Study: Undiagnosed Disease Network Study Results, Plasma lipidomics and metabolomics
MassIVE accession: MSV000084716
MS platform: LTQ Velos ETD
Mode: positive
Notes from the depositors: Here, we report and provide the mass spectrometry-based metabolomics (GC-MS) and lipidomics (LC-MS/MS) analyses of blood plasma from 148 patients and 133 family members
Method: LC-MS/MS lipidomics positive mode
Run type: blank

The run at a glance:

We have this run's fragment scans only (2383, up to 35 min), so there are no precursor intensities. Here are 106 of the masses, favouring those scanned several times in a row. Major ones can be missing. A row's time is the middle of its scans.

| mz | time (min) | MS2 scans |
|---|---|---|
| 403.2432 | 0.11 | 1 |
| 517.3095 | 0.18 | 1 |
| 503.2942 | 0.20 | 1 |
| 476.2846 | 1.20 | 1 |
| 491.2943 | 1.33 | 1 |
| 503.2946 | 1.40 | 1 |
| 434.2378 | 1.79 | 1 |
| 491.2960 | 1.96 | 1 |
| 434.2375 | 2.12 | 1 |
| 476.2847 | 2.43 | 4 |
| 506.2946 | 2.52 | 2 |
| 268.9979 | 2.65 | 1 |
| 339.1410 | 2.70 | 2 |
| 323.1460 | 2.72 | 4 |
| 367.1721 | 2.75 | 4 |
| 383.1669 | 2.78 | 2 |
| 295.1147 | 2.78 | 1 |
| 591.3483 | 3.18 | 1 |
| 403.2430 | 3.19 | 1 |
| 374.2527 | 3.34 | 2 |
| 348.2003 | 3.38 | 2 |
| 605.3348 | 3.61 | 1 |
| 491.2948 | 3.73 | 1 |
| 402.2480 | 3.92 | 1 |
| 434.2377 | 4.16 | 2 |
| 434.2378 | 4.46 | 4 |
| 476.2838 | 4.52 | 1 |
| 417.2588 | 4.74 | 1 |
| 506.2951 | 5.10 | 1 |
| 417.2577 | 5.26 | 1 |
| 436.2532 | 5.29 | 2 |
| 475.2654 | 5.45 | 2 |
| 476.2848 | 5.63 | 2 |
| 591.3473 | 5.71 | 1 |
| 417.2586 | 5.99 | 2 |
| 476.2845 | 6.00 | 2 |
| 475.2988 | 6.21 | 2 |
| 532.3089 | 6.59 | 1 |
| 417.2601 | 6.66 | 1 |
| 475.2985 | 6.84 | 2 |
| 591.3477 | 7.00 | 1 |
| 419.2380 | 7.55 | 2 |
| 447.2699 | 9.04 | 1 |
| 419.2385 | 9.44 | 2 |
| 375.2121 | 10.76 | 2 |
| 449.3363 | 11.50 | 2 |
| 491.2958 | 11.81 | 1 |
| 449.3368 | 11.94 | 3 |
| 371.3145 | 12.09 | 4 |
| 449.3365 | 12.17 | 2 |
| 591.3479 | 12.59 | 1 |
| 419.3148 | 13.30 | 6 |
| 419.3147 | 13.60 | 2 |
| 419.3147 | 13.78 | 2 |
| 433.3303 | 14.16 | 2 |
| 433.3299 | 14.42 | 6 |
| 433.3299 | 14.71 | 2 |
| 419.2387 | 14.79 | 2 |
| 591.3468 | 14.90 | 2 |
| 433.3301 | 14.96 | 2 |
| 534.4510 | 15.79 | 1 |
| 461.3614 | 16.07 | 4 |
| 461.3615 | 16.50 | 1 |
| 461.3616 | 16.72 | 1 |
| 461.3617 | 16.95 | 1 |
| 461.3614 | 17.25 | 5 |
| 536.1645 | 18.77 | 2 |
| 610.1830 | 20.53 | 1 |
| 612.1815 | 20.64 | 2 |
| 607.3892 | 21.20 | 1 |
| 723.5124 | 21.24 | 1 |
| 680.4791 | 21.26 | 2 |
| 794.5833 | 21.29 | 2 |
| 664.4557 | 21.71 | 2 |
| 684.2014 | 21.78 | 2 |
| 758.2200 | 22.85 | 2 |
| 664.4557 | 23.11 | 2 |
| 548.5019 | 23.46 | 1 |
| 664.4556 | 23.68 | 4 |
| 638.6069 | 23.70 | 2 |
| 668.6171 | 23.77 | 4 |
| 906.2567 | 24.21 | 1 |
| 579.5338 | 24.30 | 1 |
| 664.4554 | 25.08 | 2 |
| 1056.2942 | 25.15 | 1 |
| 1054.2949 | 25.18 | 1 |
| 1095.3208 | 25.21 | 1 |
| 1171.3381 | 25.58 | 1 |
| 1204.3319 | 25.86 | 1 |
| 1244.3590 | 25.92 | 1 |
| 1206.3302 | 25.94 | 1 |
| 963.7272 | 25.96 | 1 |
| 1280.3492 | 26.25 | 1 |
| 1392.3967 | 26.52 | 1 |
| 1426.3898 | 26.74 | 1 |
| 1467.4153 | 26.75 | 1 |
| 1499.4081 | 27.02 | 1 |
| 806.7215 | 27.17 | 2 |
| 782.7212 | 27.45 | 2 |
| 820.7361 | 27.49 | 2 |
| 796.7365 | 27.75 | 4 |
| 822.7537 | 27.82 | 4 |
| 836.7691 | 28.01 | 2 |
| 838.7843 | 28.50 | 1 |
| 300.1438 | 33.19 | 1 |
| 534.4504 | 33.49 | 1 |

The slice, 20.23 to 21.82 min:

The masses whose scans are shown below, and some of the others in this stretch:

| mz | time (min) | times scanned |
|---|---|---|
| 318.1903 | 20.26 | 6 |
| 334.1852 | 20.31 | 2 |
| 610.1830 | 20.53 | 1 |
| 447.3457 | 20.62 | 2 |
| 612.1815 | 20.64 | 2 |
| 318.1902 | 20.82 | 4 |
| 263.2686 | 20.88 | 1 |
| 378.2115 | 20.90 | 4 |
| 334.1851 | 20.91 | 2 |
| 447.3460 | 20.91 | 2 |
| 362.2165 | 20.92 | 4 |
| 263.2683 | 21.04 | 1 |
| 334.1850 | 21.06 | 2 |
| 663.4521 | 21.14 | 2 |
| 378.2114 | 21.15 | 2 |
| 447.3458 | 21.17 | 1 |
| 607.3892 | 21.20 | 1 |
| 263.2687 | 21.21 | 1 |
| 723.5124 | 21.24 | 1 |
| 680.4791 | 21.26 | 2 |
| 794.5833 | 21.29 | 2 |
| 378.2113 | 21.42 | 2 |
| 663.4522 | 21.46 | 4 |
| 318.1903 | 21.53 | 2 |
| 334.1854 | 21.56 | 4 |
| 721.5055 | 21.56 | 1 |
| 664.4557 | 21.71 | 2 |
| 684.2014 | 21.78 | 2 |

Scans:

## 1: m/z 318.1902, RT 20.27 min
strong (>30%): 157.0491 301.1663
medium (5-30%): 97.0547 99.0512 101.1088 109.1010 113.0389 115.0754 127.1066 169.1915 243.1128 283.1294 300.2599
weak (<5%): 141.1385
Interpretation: Ion formula C15H28NO6+; adduct and structure open. A better scan would help confirm this.

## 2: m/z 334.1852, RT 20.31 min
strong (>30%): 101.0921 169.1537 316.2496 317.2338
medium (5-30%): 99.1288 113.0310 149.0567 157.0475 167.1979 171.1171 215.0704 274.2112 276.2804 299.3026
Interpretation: Fragments with one fitting formula: 171.1171 C13H15+.

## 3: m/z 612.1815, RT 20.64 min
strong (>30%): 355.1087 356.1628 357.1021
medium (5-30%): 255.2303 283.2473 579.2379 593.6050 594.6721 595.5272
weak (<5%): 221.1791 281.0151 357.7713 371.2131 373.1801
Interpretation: Reads as siloxane background ion. A better scan would help confirm this.

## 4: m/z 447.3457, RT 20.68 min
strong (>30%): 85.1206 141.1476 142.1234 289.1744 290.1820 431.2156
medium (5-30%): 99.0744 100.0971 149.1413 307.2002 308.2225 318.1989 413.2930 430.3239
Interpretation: Tentative composition C28H47O4+. Much of the strong signal is not assigned to this ion.

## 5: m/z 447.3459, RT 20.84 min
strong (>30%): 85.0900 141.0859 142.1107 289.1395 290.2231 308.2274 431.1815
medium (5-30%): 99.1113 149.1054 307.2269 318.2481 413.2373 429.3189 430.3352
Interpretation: Tentative composition C28H47O4+. Much of the strong signal is not assigned to this ion.

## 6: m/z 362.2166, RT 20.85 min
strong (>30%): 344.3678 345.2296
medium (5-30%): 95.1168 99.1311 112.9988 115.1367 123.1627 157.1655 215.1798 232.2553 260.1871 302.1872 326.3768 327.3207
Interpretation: Ion formula C17H32NO7+; adduct and structure open. A better scan would help confirm this.

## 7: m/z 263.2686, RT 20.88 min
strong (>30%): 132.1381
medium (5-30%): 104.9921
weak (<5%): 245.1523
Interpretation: Tentative composition C14H35N2O2+.
Fragment ions: 132.1381 C7H18NO+

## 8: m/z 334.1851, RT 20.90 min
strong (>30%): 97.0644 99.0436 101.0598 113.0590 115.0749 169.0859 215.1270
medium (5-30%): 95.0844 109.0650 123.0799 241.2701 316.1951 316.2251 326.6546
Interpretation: Candidate ion formulas, none certain: C15H28NO7+, score 0.63. Assuming C15H28NO7+: fragments: 215.1270 C11H19O4+, 169.0859 C9H13O3+, 123.0799 C8H11O+, 115.0749 C6H11O2+, 113.0590 C6H9O2+, 109.0650 C7H9O+, 101.0598 C5H9O2+, 99.0436 C5H7O2+, 97.0644 C6H9O+, 95.0844 C7H11+.

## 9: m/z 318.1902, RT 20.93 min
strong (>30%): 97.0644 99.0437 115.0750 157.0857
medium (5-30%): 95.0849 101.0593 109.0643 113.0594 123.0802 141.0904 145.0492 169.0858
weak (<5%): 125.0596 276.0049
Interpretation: Likely formula C15H24O6 ([M+NH4]+, ion C15H28NO6+).
Fragment ions: 169.0858 C9H13O3+ | 157.0857 C8H13O3+ | 145.0492 C6H9O4+ | 141.0904 C8H13O2+ | 125.0596 C7H9O2+ | 123.0802 C8H11O+ | 115.0750 C6H11O2+ | 113.0594 C6H9O2+ | 109.0643 C7H9O+ | 101.0593 C5H9O2+ | 99.0437 C5H7O2+ | 97.0644 C6H9O+ | 95.0849 C7H11+
Ranked candidates for C15H24O6 [M+NH4]+: 11% CC=COC1C(C2COC(C)(C)O2)OC2OC(C)(C)OC21 | 89% something else

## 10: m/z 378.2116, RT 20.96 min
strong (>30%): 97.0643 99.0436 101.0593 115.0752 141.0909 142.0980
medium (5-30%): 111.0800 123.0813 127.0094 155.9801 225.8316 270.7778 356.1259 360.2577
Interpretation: Tentative composition C17H32NO8+. A better scan would help confirm this.
Fragment ions: 141.0909 C8H13O2+ | 115.0752 C6H11O2+ | 111.0800 C7H11O+ | 101.0593 C5H9O2+ | 99.0436 C5H7O2+ | 97.0643 C6H9O+

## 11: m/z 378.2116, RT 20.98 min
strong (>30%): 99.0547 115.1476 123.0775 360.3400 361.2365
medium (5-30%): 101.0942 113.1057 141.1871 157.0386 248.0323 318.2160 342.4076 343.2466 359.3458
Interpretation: Tentative composition C17H32NO8+. A better scan would help confirm this.

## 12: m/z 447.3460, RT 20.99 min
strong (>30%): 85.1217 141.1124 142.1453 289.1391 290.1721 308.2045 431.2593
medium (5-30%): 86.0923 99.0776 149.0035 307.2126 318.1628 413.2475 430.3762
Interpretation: Tentative composition C28H47O4+. A better scan would help confirm this. Much of the strong signal is not assigned to this ion.

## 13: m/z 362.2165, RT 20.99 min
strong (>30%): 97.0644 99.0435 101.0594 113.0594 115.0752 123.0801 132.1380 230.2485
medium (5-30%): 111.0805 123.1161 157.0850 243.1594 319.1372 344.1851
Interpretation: Ion formula C17H32NO7+; adduct and structure open. A better scan would help confirm this.
Fragment ions: 243.1594 C13H23O4+ | 157.0850 C8H13O3+ | 123.1161 C9H15+ | 123.0801 C8H11O+ | 115.0752 C6H11O2+ | 113.0594 C6H9O2+ | 111.0805 C7H11O+ | 101.0594 C5H9O2+ | 99.0435 C5H7O2+ | 97.0644 C6H9O+

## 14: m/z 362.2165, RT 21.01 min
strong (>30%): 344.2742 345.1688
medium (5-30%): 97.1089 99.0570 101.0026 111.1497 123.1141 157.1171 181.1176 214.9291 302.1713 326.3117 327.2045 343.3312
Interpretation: Ion formula C17H32NO7+; adduct and structure open. A better scan would help confirm this.

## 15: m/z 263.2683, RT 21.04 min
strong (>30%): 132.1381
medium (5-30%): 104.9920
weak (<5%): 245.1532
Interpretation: Tentative composition C14H35N2O2+.
Fragment ions: 132.1381 C7H18NO+

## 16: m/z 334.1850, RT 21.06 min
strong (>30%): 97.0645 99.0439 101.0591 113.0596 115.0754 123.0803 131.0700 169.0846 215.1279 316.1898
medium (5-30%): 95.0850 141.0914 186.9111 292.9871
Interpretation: Tentative composition C15H28NO7+. This spectrum alone may not be enough to confirm it.
Fragment ions: 215.1279 C11H19O4+ | 141.0914 C8H13O2+ | 131.0700 C6H11O3+ | 123.0803 C8H11O+ | 115.0754 C6H11O2+ | 113.0596 C6H9O2+ | 101.0591 C5H9O2+ | 99.0439 C5H7O2+ | 97.0645 C6H9O+ | 95.0850 C7H11+

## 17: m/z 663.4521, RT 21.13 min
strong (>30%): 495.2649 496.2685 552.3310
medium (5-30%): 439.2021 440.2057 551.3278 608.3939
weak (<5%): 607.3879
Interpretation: [M+H]+ of C42H63O4P, probably Tris(2,4-di-tert-butylphenyl)phosphate, CC(C)(C)c1ccc(OP(=O)(Oc2ccc(C(C)(C)C)cc2C(C)(C)C)Oc2ccc(C(C)(C)C)cc2C(C)(C)C)c(C(C)(C)C)c1.

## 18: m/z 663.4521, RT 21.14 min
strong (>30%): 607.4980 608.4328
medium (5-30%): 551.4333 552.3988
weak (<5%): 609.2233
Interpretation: [M+H]+ of C42H63O4P, probably Tris(2,4-di-tert-butylphenyl)phosphate, CC(C)(C)c1ccc(OP(=O)(Oc2ccc(C(C)(C)C)cc2C(C)(C)C)Oc2ccc(C(C)(C)C)cc2C(C)(C)C)c(C(C)(C)C)c1. Likely class: Organic phosphoric acids and derivatives. A better scan would help confirm this.
Fragment ions: 608.4328 C39H61O3P+•
Ranked candidates for C42H63O4P [M+H]+: 77% Tris(2,4-di-tert-butylphenyl)phosphate, CC(C)(C)c1ccc(OP(=O)(Oc2ccc(C(C)(C)C)cc2C(C)(C)C)Oc2ccc(C(C)(C)C)cc2C(C)(C)C)c(C(C)(C)C)c1 | 23% something else

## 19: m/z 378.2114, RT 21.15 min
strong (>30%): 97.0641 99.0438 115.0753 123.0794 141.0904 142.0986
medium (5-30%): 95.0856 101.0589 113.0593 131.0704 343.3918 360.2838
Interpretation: Tentative composition C17H32NO8+. This spectrum alone may not be enough to confirm it.
Fragment ions: 141.0904 C8H13O2+ | 131.0704 C6H11O3+ | 123.0794 C8H11O+ | 115.0753 C6H11O2+ | 113.0593 C6H9O2+ | 101.0589 C5H9O2+ | 99.0438 C5H7O2+ | 97.0641 C6H9O+ | 95.0856 C7H11+

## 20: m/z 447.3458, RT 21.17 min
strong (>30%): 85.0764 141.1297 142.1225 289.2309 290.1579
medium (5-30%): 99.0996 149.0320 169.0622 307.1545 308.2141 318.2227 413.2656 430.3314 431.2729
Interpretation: Tentative composition C28H47O4+. A better scan would help confirm this. Much of the strong signal is not assigned to this ion.

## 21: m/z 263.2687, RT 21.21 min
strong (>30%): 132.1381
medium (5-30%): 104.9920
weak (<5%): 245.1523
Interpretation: Tentative composition C14H35N2O2+.
Fragment ions: 132.1381 C7H18NO+

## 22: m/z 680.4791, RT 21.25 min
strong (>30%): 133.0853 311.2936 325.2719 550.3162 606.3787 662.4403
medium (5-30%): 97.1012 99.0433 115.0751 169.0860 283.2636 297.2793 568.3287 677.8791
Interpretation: Tentative composition C42H67NO4P+. This ion alone may not settle the call.

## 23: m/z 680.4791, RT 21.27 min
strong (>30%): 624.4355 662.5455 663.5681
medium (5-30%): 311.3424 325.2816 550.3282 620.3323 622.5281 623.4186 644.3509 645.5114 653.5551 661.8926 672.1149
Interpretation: Tentative composition C42H67NO4P+. This ion alone may not settle the call.

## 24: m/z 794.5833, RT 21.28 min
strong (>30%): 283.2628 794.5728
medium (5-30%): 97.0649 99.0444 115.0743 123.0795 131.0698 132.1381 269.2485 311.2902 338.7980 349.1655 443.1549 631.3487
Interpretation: Fragments with one fitting formula: 132.1381 C7H18NO+, 131.0698 C6H11O3+, 99.0444 C5H7O2+, 97.0649 C6H9O+.

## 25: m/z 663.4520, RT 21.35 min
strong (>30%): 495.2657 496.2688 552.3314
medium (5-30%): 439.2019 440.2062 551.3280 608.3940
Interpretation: [M+H]+ of C42H63O4P, probably Tris(2,4-di-tert-butylphenyl)phosphate, CC(C)(C)c1ccc(OP(=O)(Oc2ccc(C(C)(C)C)cc2C(C)(C)C)Oc2ccc(C(C)(C)C)cc2C(C)(C)C)c(C(C)(C)C)c1.

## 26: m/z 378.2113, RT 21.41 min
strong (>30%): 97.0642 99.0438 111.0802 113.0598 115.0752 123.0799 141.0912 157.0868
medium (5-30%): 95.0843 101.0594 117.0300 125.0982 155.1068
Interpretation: Tentative composition C17H32NO8+. This spectrum alone may not be enough to confirm it.
Fragment ions: 155.1068 C9H15O2+ | 141.0912 C8H13O2+ | 123.0799 C8H11O+ | 115.0752 C6H11O2+ | 113.0598 C6H9O2+ | 111.0802 C7H11O+ | 101.0594 C5H9O2+ | 99.0438 C5H7O2+ | 97.0642 C6H9O+
Ranked candidates for C17H28O8 [M+NH4]+: 15% C(OCC(COCC1CO1)(COCC1CO1)COCC1CO1)C1CO1 | 85% something else

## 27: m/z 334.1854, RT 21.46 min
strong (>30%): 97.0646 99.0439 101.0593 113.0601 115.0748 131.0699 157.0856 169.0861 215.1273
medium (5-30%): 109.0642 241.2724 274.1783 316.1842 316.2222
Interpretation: Tentative composition C15H28NO7+. A better scan would help confirm this.
Fragment ions: 215.1273 C11H19O4+ | 169.0861 C9H13O3+ | 157.0856 C8H13O3+ | 131.0699 C6H11O3+ | 115.0748 C6H11O2+ | 113.0601 C6H9O2+ | 109.0642 C7H9O+ | 101.0593 C5H9O2+ | 99.0439 C5H7O2+ | 97.0646 C6H9O+

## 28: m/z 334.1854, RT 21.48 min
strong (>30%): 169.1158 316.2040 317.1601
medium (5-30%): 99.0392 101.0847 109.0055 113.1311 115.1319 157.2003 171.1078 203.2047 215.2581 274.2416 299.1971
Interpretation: Tentative composition C15H28NO7+. A better scan would help confirm this.

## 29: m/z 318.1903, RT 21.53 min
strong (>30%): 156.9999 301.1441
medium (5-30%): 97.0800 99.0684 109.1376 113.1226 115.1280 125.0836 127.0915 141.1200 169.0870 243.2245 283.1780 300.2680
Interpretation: Ion formula C15H28NO6+; adduct and structure open. A better scan would help confirm this. Much of the strong signal is not assigned to this ion.

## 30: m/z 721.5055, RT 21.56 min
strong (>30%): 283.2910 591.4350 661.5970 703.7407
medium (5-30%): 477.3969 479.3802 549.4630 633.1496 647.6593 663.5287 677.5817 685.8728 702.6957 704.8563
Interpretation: Tentative composition C38H73O12+. A better scan would help confirm this.

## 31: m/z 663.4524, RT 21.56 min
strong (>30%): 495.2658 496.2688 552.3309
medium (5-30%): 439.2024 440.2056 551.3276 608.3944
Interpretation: [M+H]+ of C42H63O4P, probably Tris(2,4-di-tert-butylphenyl)phosphate, CC(C)(C)c1ccc(OP(=O)(Oc2ccc(C(C)(C)C)cc2C(C)(C)C)Oc2ccc(C(C)(C)C)cc2C(C)(C)C)c(C(C)(C)C)c1.

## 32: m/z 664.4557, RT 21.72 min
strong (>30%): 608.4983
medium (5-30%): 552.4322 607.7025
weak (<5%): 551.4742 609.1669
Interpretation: Tentative composition C42H64O4P+. The selected precursor is its M+1 isotope peak.

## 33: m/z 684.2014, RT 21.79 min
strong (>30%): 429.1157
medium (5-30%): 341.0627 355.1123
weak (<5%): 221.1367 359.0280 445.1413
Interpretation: Reads as siloxane background ion. A better scan would help confirm this.

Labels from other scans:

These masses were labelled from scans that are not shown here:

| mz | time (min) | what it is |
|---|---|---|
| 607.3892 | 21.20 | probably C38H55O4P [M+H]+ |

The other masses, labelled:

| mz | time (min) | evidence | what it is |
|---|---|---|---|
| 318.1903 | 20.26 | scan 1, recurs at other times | probably C15H28NO6+ (perhaps background, or a peak's tail) |
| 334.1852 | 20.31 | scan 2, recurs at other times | unlabelled (perhaps background, or a peak's tail) |
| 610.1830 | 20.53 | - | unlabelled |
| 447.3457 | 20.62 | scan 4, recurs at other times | tentatively C28H47O4+ (the spectrum may be mixed) (perhaps background, or a peak's tail) |
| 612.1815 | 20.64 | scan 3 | probably a siloxane background ion |
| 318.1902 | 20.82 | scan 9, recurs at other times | probably C15H24O6 [M+NH4]+ (perhaps background, or a peak's tail) |
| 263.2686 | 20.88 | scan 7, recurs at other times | tentatively C14H35N2O2+ (perhaps background, or a peak's tail) |
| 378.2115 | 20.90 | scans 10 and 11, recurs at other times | tentatively C17H32NO8+ (perhaps background, or a peak's tail) |
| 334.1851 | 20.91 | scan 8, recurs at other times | unlabelled (perhaps background, or a peak's tail) |
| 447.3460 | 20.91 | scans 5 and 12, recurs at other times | tentatively C28H47O4+ (the spectrum may be mixed) (perhaps background, or a peak's tail) |
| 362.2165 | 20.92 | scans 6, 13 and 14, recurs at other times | probably C17H32NO7+ (perhaps background, or a peak's tail) |
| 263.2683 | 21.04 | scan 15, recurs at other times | tentatively C14H35N2O2+ (perhaps background, or a peak's tail) |
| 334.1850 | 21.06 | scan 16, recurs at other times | tentatively C15H28NO7+ (perhaps background, or a peak's tail) |
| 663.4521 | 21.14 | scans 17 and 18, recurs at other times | likely Tris(2,4-di-tert-butylphenyl)phosphate, C42H63O4P [M+H]+, usually a lab contaminant (perhaps background, or a peak's tail) |
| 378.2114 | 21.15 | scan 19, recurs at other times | tentatively C17H32NO8+ (perhaps background, or a peak's tail) |
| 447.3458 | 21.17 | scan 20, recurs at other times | tentatively C28H47O4+ (the spectrum may be mixed) (perhaps background, or a peak's tail) |
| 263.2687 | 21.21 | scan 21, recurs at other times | tentatively C14H35N2O2+ (perhaps background, or a peak's tail) |
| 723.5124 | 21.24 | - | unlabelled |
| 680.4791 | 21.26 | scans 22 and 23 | tentatively C42H67NO4P+ |
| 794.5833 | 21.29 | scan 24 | unlabelled |
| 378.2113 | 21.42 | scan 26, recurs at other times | tentatively C17H32NO8+ (perhaps background, or a peak's tail) |
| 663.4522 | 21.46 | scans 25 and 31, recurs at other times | likely Tris(2,4-di-tert-butylphenyl)phosphate, C42H63O4P [M+H]+, usually a lab contaminant (perhaps background, or a peak's tail) |
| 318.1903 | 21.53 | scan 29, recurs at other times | probably C15H28NO6+ (the spectrum may be mixed) (perhaps background, or a peak's tail) |
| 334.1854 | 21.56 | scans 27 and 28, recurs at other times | tentatively C15H28NO7+ (perhaps background, or a peak's tail) |
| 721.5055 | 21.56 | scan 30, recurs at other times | tentatively C38H73O12+ (perhaps background, or a peak's tail) |
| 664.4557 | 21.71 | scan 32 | perhaps an isotope peak of C42H64O4P+ |
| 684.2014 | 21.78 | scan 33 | probably a siloxane background ion |